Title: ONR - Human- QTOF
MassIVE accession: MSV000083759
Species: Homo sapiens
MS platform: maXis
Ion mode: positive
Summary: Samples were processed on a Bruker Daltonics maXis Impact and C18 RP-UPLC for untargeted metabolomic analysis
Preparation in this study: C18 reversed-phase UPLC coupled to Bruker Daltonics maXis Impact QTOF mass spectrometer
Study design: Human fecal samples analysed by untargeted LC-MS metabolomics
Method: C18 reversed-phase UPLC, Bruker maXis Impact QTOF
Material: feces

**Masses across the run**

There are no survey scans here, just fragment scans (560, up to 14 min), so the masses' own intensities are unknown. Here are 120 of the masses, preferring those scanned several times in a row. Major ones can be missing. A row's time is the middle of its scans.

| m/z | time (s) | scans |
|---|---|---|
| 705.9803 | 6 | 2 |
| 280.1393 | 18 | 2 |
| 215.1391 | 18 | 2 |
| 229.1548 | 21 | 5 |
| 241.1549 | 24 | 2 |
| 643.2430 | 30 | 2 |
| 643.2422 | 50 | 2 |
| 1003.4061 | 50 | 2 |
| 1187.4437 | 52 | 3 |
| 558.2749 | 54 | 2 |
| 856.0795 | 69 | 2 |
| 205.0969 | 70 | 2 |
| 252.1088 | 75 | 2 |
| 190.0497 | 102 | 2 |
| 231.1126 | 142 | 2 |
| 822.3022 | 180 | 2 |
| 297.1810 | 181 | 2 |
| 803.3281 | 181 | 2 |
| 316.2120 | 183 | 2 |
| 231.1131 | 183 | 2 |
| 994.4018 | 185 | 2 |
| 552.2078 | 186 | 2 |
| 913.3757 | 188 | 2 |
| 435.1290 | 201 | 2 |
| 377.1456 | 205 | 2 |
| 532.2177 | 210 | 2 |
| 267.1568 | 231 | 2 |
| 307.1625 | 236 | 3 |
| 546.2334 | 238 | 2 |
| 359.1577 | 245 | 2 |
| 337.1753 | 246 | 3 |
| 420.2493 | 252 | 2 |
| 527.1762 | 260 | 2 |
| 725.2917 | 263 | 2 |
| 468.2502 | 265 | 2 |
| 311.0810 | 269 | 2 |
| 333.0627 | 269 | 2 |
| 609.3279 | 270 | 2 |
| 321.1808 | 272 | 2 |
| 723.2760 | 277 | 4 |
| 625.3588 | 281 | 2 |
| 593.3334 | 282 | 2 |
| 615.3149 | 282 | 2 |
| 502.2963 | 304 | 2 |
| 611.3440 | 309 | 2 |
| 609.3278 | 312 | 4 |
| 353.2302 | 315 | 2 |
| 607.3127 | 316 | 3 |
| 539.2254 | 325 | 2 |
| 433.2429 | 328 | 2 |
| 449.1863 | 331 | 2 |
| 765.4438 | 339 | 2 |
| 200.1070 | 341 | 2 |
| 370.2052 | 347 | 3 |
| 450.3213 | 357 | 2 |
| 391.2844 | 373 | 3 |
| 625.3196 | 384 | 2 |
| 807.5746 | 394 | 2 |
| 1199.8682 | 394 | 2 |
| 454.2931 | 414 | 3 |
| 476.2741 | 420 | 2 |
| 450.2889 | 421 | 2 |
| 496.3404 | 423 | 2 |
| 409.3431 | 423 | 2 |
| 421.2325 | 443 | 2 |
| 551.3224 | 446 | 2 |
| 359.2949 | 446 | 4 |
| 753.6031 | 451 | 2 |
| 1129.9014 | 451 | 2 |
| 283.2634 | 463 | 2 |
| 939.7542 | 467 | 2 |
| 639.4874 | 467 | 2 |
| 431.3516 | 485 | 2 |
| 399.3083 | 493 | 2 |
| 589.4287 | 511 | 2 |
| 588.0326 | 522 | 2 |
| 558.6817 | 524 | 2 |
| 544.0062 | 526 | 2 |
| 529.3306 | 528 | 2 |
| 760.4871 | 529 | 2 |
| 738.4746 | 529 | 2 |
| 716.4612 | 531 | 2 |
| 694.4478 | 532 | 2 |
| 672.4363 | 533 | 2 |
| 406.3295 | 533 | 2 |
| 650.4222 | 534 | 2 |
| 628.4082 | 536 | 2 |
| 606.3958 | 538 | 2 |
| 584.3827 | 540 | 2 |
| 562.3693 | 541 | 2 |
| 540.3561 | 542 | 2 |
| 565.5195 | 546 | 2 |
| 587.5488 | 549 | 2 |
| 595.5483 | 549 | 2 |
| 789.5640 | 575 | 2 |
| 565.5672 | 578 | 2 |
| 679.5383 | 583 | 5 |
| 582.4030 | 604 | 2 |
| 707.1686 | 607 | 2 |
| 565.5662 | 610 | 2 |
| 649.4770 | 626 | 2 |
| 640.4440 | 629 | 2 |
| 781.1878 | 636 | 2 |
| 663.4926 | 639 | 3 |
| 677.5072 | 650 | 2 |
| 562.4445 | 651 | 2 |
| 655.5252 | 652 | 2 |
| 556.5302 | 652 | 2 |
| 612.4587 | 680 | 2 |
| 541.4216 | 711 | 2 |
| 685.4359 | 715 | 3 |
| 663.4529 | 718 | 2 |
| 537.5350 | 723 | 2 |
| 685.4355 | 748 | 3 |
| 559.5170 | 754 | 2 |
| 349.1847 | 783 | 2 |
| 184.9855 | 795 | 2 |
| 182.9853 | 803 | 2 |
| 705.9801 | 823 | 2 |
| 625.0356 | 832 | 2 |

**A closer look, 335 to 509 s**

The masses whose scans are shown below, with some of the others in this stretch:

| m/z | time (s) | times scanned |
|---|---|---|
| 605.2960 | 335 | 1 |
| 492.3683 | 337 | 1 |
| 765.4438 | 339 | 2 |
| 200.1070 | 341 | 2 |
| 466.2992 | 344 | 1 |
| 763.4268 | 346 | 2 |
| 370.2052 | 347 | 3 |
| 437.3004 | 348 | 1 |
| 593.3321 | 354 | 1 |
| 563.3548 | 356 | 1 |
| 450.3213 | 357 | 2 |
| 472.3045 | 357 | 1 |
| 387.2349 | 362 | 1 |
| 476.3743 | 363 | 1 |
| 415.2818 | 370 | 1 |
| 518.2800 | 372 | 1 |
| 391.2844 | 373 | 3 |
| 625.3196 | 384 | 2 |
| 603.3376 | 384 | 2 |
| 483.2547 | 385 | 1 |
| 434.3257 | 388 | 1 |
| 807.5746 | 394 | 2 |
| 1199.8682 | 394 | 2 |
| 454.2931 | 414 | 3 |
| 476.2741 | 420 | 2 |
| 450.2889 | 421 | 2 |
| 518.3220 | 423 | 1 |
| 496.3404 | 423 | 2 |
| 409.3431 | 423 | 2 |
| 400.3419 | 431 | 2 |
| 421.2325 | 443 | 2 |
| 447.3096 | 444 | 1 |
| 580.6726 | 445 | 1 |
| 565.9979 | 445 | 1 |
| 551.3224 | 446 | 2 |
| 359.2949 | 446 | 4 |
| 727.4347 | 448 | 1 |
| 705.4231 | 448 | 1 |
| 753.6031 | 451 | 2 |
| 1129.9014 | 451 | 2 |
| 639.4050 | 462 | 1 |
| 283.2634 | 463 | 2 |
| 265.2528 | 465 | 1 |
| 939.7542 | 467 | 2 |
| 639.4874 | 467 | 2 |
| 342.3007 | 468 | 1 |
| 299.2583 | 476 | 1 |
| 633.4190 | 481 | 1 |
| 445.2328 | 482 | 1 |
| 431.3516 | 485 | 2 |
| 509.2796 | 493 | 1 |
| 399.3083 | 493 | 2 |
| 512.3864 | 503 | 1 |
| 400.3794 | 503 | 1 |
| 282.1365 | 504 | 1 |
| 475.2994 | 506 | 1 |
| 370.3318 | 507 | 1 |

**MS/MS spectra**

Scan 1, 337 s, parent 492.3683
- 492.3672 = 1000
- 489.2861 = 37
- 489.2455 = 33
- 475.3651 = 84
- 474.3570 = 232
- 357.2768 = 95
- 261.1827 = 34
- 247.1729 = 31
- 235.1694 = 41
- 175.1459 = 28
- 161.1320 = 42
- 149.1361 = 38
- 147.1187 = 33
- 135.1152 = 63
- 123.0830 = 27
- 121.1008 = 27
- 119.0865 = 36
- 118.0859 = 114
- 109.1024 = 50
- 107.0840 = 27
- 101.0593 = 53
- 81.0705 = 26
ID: Ion formula C29H50NO5+; adduct and structure open.

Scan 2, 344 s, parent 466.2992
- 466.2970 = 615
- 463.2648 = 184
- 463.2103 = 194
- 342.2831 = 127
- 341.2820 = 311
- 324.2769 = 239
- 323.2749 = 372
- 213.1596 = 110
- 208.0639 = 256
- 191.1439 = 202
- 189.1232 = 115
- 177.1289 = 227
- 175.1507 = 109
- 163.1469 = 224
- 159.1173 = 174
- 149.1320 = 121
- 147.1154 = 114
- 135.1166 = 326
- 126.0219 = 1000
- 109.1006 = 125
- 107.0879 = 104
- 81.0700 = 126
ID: [M+H-H2O]+ of C26H45NO5S: Taurolithocholic acid, CC(CCC(=O)NCCS(=O)(=O)O)C1CCC2C3CCC4CC(O)CCC4(C)C3CCC12C, or an isomer much like it. Class: Steroids and steroid derivatives.
Peak assignments:
81.0700 C6H9+
109.1006 C8H13+
126.0219 C2H8NO3S+
135.1166 C10H15+
149.1320 C11H17+
159.1173 C12H15+
175.1507 C10H23S+
208.0639 C7H14NO4S+
466.2970 C26H44NO4S+ (precursor)
Chance of each structure for C26H45NO5S [M+H-H2O]+:
40% Taurolithocholic acid, CC(CCC(=O)NCCS(=O)(=O)O)C1CCC2C3CCC4CC(O)CCC4(C)C3CCC12C
60% none of these

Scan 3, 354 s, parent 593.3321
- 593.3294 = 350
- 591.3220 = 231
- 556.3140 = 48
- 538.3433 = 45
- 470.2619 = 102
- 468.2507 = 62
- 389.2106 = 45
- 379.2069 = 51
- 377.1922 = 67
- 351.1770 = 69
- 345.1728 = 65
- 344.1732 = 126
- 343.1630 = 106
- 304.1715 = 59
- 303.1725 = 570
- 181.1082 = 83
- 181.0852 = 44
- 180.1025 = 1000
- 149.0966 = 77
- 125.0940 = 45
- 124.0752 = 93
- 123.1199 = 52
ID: Likely formula C33H44N4O6 ([M+H]+, ion C33H45N4O6+). Class: Tetrapyrroles and derivatives.
Peak assignments:
124.0752 C7H10NO+
149.0966 C10H13O+
180.1025 C10H14NO2+
181.0852 C10H13O3+
303.1725 C20H21N3+•
344.1732 C19H24N2O4+•
389.2106 C26H29O3+
Chance of each structure for C33H44N4O6 [M+H]+:
47% Urobilinogen, CCC1=C(C)C(Cc2[nH]c(Cc3[nH]c(CC4NC(=O)C(C)=C4CC)c(C)c3CCC(=O)O)c(CCC(=O)O)c2C)NC1=O
14% CCC1=C(C)C(Cc2[nH]c(Cc3[nH]c(CC4NC(=O)C(CC)=C4C)c(C)c3CCC(=O)O)c(CCC(=O)O)c2C)NC1=O
39% none of these

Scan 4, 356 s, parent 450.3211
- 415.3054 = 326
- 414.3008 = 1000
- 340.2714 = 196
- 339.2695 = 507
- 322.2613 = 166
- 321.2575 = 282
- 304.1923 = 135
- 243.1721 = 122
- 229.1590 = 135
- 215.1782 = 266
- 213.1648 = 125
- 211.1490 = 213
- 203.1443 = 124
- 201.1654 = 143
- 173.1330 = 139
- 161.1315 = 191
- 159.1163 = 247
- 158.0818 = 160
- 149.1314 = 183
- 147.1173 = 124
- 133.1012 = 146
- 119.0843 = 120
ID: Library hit: glycodeoxycholic acid; C26H43NO5; [M+H]+; CC(CCC(=O)NCC(=O)O)C1CCC2C3CCC4CC(O)CCC4(C)C3CC(O)C12C. Belongs to Lipids and lipid-like molecules > Steroids and steroid derivatives.
Peak assignments:
133.1012 C10H13+
147.1173 C11H15+
149.1314 C11H17+
158.0818 C7H12NO3+
159.1163 C12H15+
161.1315 C12H17+
173.1330 C13H17+
229.1590 C16H21O+
321.2575 C24H33+
414.3008 C26H40NO3+ (2 H2O lost)

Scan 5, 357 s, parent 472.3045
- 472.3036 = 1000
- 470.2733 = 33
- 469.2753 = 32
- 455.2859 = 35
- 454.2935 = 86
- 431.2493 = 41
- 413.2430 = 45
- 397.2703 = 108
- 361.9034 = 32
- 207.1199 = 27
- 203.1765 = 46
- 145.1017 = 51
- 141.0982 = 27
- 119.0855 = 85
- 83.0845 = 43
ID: Appears at about the same time as scan 4, and the two masses fit one molecule, C26H43NO5, as [M+H]+ there and [M+Na]+ here. [M+Na]+ of C26H43NO5; a weak lead is glycodeoxycholic acid, CC(CCC(=O)NCC(=O)O)C1CCC2C3CCC4CC(O)CCC4(C)C3CC(O)C12C or something close to it. Another ion of the same compound would help confirm this.
Peak assignments:
83.0845 C6H11+
119.0855 C9H11+
145.1017 C11H13+
397.2703 C24H38NaO3+ (C2H5NO2 lost)
454.2935 C26H41NNaO4+ (H2O lost)
472.3036 C26H43NNaO5+ (precursor)

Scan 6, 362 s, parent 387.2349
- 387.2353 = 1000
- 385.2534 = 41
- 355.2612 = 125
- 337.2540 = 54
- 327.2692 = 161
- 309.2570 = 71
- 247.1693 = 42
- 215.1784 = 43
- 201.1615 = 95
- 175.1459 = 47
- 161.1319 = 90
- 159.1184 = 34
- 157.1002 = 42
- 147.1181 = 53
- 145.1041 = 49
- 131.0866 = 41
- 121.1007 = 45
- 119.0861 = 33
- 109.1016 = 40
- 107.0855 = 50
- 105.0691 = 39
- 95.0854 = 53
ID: By mass alone: 161.1319 C12H17+, 121.1007 C9H13+, 109.1016 C8H13+, 107.0855 C8H11+, 95.0854 C7H11+.

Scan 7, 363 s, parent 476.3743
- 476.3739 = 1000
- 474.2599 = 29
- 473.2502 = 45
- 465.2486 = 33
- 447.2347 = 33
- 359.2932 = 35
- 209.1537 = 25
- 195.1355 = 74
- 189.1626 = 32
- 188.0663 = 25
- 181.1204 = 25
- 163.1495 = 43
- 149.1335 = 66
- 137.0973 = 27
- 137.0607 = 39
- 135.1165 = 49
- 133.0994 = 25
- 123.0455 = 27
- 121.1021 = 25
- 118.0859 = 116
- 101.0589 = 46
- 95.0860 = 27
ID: Ion formula C29H50NO4+; adduct and structure open.

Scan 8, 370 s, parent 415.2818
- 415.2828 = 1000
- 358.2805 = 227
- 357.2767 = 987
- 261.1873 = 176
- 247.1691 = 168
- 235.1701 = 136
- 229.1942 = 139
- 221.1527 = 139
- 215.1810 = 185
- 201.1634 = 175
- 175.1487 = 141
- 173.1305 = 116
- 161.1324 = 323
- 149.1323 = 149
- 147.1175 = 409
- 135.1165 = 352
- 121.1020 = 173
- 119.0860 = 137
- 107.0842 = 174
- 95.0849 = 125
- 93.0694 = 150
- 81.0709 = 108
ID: [M+Na]+ of C24H40O4: ChenoDeoxyCholic acid, CC(CCC(=O)O)C1CCC2C3C(O)CC4CC(O)CCC4(C)C3CCC12C, or an isomer much like it.
Peak assignments:
93.0694 C7H9+
95.0849 C7H11+
119.0860 C9H11+
121.1020 C9H13+
135.1165 C10H15+
147.1175 C11H15+
149.1323 C11H17+
161.1324 C12H17+
175.1487 C13H19+
201.1634 C15H21+
221.1527 C14H21O2+
229.1942 C17H25+
247.1691 C16H23O2+
357.2767 C22H38NaO2+ (C2H2O2 lost)
415.2828 C24H40NaO4+ (precursor)

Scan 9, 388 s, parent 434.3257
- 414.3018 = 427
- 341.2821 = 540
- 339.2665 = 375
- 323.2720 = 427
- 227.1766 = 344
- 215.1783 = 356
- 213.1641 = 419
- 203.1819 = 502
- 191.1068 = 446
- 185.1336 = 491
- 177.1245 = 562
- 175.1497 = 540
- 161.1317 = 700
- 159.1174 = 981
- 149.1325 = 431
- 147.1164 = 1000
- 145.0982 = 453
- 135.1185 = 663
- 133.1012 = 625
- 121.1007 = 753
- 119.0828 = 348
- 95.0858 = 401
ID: Best ion formula, uncertain: C26H44NO4+.
Peak assignments:
95.0858 C7H11+
121.1007 C9H13+
133.1012 C10H13+
147.1164 C11H15+
149.1325 C11H17+
159.1174 C12H15+
161.1317 C12H17+
191.1068 C12H15O2+
213.1641 C16H21+
215.1783 C16H23+
323.2720 C24H35+

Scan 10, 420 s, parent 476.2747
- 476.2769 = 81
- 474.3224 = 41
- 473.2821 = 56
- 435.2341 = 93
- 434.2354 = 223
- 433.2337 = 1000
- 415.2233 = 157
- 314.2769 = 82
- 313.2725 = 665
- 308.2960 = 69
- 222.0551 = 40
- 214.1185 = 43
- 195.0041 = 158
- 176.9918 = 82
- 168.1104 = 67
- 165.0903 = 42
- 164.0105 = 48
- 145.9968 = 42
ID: Tentatively the lipid LPE 16:0 (C21H44NO7P, [M+Na]+).
Peak assignments:
145.9968 C2H6NNaO3P+
165.0903 C10H13O2+
176.9918 C3H7NaO5P+
313.2725 C19H37O3+
433.2337 C19H39NaO7P+ (C2H5N lost)
476.2769 C21H44NNaO7P+ (precursor)

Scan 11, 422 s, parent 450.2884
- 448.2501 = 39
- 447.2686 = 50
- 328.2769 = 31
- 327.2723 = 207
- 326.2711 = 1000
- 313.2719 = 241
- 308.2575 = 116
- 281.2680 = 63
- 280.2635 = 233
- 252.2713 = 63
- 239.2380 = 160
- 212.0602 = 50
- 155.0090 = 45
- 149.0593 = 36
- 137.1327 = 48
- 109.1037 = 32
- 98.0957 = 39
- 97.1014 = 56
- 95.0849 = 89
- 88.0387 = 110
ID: Tentative formulas, best first: C25H41ClN3O2+, score 0.09. By mass alone: 97.1014 C7H13+, 95.0849 C7H11+, 88.0387 C3H6NO2+.

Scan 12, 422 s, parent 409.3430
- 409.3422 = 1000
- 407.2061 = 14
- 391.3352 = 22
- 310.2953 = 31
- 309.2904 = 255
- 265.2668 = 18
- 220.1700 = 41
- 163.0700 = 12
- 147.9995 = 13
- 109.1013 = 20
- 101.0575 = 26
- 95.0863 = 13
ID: Best ion formula, uncertain: C24H45N2O3+.
Peak assignments:
95.0863 C7H11+
109.1013 C8H13+
220.1700 C14H22NO+
309.2904 C19H37N2O+
409.3422 C24H45N2O3+ (precursor)

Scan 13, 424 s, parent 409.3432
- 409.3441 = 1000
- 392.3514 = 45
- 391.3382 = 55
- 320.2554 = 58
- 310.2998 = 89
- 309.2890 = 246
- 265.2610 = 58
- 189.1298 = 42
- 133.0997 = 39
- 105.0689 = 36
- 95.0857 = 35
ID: Best ion formula, uncertain: C24H45N2O3+. This scan alone may not settle the call.

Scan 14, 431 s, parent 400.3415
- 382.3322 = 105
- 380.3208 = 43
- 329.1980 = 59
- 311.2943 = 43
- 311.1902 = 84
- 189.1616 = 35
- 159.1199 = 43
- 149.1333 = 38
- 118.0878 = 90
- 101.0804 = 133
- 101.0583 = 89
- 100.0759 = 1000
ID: Ion formula C23H46NO4+; adduct and structure open.
Peak assignments:
100.0759 C5H10NO+
311.2943 C20H39O2+ (C3H7NO2 lost)
382.3322 C23H44NO3+ (H2O lost)

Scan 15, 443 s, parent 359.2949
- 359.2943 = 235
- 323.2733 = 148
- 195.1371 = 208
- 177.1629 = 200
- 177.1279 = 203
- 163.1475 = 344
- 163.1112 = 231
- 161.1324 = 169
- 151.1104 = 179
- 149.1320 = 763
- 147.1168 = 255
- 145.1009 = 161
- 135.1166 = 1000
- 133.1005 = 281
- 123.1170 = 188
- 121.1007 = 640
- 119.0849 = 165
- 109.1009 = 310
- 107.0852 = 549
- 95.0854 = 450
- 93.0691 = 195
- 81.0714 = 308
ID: Tentatively Lithocholic acid, CC(CCC(=O)O)C1CCC2C3CCC4CC(O)CCC4(C)C3CCC12C (C24H40O3, [M+H-H2O]+).
Peak assignments:
93.0691 C7H9+
95.0854 C7H11+
107.0852 C8H11+
109.1009 C8H13+
119.0849 C9H11+
121.1007 C9H13+
123.1170 C9H15+
133.1005 C10H13+
135.1166 C10H15+
145.1009 C11H13+
147.1168 C11H15+
149.1320 C11H17+
161.1324 C12H17+
163.1112 C11H15O+
163.1475 C12H19+
177.1279 C12H17O+
177.1629 C13H21+
195.1371 C12H19O2+
323.2733 C24H35+ (2 H2O lost)
359.2943 C24H39O2+ (precursor)
Chance of each structure for C24H40O3 [M+H-H2O]+:
59% Lithocholic acid, CC(CCC(=O)O)C1CCC2C3CCC4CC(O)CCC4(C)C3CCC12C
4% CC(CCC(=O)O)C1CCC2C3CCC4CCCC(O)C4(C)C3CCC12C
3% 7alpha-Hydroxy-5beta-cholan-24-oic Acid, CC(CCC(=O)O)C1CCC2C3C(O)CC4CCCCC4(C)C3CCC12C
34% none of these

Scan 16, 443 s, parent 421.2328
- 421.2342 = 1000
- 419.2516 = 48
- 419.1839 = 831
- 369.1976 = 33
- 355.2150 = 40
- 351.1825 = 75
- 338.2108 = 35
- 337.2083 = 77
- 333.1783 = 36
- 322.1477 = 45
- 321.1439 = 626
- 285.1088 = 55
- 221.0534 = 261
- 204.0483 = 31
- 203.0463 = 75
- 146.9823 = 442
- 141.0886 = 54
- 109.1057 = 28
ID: Best ion formula, uncertain: C18H39NaO7P+. This scan alone may not settle the call.

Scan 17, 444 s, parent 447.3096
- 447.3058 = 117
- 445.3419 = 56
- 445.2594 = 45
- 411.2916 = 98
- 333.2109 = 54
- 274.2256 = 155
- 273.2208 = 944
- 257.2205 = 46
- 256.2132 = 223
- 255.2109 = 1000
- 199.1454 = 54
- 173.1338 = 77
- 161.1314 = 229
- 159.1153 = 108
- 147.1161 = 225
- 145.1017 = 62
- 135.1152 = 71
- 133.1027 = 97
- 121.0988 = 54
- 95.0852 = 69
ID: By mass alone: 147.1161 C11H15+, 95.0852 C7H11+.

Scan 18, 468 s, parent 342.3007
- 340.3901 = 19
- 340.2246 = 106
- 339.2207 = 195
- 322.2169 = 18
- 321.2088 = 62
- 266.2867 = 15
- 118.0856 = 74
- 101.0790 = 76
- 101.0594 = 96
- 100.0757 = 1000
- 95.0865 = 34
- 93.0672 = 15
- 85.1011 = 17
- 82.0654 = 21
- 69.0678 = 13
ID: Likely formula C20H39NO3 ([M+H]+, ion C20H40NO3+).
Peak assignments:
100.0757 C5H10NO+
101.0594 C5H9O2+
118.0856 C5H12NO2+

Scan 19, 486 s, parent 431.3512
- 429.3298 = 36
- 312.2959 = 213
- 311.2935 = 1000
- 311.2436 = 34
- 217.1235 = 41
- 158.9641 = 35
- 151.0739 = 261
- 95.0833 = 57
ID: Tentative formulas, best first: C28H47O3+, score 0.36.

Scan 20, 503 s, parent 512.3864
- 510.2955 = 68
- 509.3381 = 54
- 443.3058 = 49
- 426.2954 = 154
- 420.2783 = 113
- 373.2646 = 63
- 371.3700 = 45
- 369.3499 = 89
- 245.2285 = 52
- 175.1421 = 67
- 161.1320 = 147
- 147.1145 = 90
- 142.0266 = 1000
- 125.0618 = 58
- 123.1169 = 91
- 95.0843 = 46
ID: Likely formula C29H54NO4P ([M+H]+, ion C29H55NO4P+). Class: Steroids and steroid derivatives. This scan alone may not settle the call.
Peak assignments:
123.1169 C9H15+
142.0266 C2H9NO4P+
161.1320 C12H17+
Chance of each structure for C29H54NO4P [M+H]+:
12% CC(C)CCCC(C)C1CCC2C3CCC4CC(OP(=O)(O)OCCN)CCC4(C)C3CCC12C (in silico)
88% none of these

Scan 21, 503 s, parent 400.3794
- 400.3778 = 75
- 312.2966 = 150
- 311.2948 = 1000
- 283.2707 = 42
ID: Best ion formula, uncertain: C24H50NO3+.
Peak assignments:
311.2948 C20H39O2+ (C4H11NO lost)
400.3778 C24H50NO3+ (precursor)
Chance of each structure for C24H50NO3 [M]+:
45% 2-hydroxyethyl-dimethyl-(2-octadecanoyloxyethyl)azanium, CCCCCCCCCCCCCCCCCC(=O)OCC[N+](C)(C)CCO
55% none of these

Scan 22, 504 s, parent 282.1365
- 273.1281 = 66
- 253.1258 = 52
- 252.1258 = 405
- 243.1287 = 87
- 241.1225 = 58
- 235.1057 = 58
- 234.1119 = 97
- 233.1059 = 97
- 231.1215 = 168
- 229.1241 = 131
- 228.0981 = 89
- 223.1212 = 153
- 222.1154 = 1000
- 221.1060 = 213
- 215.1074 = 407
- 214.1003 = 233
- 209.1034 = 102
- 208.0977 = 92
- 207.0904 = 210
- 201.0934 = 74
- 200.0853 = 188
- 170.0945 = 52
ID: Losses from the precursor: CH2O to 252.1258, C2H4O2 to 222.1154.

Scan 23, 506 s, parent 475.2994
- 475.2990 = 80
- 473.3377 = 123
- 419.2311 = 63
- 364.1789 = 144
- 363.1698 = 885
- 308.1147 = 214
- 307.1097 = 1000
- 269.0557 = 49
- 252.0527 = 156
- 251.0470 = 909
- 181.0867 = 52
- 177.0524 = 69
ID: Likely formula C28H43O4P ([M+H]+, ion C28H44O4P+). Class: Organic phosphoric acids and derivatives.
Peak assignments:
251.0470 C12H12O4P+
307.1097 C16H20O4P+
364.1789 C20H29O4P+•
475.2990 C28H44O4P+ (precursor)

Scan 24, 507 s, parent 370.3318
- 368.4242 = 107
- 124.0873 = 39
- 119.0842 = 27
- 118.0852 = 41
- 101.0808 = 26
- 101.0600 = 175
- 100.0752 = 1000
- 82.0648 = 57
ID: Ion formula C22H44NO3+; adduct and structure open.
Peak assignments:
82.0648 C5H8N+
100.0752 C5H10NO+
101.0600 C5H9O2+
118.0852 C5H12NO2+

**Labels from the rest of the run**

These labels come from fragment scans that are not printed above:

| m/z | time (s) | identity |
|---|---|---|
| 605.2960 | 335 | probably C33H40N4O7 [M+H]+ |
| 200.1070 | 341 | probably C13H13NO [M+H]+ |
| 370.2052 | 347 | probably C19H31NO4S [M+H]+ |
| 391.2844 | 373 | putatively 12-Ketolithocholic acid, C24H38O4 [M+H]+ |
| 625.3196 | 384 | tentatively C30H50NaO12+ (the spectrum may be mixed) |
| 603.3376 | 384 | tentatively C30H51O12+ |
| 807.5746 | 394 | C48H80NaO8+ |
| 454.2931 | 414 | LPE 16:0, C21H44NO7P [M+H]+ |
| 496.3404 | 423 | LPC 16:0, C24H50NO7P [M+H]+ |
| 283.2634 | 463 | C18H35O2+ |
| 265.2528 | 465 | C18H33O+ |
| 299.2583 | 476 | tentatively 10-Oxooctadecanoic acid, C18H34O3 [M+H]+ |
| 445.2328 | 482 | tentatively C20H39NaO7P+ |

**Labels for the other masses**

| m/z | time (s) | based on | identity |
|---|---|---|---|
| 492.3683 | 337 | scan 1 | probably C29H50NO5+ |
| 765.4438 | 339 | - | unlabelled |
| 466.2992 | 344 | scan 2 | Taurolithocholic acid or an isomer, C26H45NO5S [M+H-H2O]+ |
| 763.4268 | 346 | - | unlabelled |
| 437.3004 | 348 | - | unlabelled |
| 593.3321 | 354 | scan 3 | probably C33H44N4O6 [M+H]+ |
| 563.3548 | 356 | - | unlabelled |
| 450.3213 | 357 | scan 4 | putatively glycodeoxycholic acid, C26H43NO5 [M+H]+ |
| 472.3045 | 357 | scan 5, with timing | probably [M+Na]+ of the molecule that gives 450.3213 (putatively glycodeoxycholic acid) |
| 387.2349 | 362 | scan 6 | unlabelled |
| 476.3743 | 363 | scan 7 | probably C29H50NO4+ |
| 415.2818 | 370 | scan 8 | ChenoDeoxyCholic acid or an isomer, C24H40O4 [M+Na]+ |
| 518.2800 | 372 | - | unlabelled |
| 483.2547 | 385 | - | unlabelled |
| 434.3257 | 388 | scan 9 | tentatively C26H44NO4+ |
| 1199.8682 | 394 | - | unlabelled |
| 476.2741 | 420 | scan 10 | tentatively LPE 16:0, C21H44NO7P [M+Na]+ |
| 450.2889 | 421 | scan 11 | unlabelled |
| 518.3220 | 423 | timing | probably [M+Na]+ of the molecule that gives 496.3404 (LPC 16:0) |
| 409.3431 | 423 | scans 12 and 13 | tentatively C24H45N2O3+ |
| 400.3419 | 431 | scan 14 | C23H46NO4+ |
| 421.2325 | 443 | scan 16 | tentatively C18H39NaO7P+ |
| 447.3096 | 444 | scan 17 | unlabelled |
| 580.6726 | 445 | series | likely an ethoxylated polymer, one of a series with steps of C2H4O |
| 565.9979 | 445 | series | likely an ethoxylated polymer, one of a series with steps of C2H4O |
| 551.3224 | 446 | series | likely an ethoxylated polymer, one of a series with steps of C2H4O |
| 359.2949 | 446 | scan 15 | tentatively Lithocholic acid, C24H40O3 [M+H-H2O]+ |
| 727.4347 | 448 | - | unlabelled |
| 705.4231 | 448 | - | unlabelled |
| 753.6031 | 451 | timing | probably [2M+H]+ of the molecule that gives 359.2949 (tentatively Lithocholic acid) |
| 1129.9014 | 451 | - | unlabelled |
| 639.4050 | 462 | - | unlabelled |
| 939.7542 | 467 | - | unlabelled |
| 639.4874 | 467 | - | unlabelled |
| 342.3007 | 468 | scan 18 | probably C20H39NO3 [M+H]+ |
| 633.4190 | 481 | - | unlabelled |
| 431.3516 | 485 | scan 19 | unlabelled |
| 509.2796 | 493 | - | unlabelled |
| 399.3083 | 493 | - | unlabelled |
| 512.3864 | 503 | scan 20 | probably C29H54NO4P [M+H]+ |
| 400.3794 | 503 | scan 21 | tentatively C24H50NO3+ |
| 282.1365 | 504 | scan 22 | unlabelled |
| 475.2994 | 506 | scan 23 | probably C28H43O4P [M+H]+ |
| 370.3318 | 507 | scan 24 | C22H44NO3+ |

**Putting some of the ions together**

- At 357 s, 2 masses probably come from one molecule, putatively glycodeoxycholic acid (C26H43NO5): 450.3213 [M+H]+ and 472.3045 [M+Na]+.
- At 423 s, 2 masses probably come from one molecule, LPC 16:0 (C24H50NO7P): 496.3404 [M+H]+ and 518.3220 [M+Na]+.
- At 446 s, 2 masses probably come from one molecule, tentatively Lithocholic acid (C24H40O3): 359.2949 [M+H-H2O]+ and 753.6031 [2M+H]+.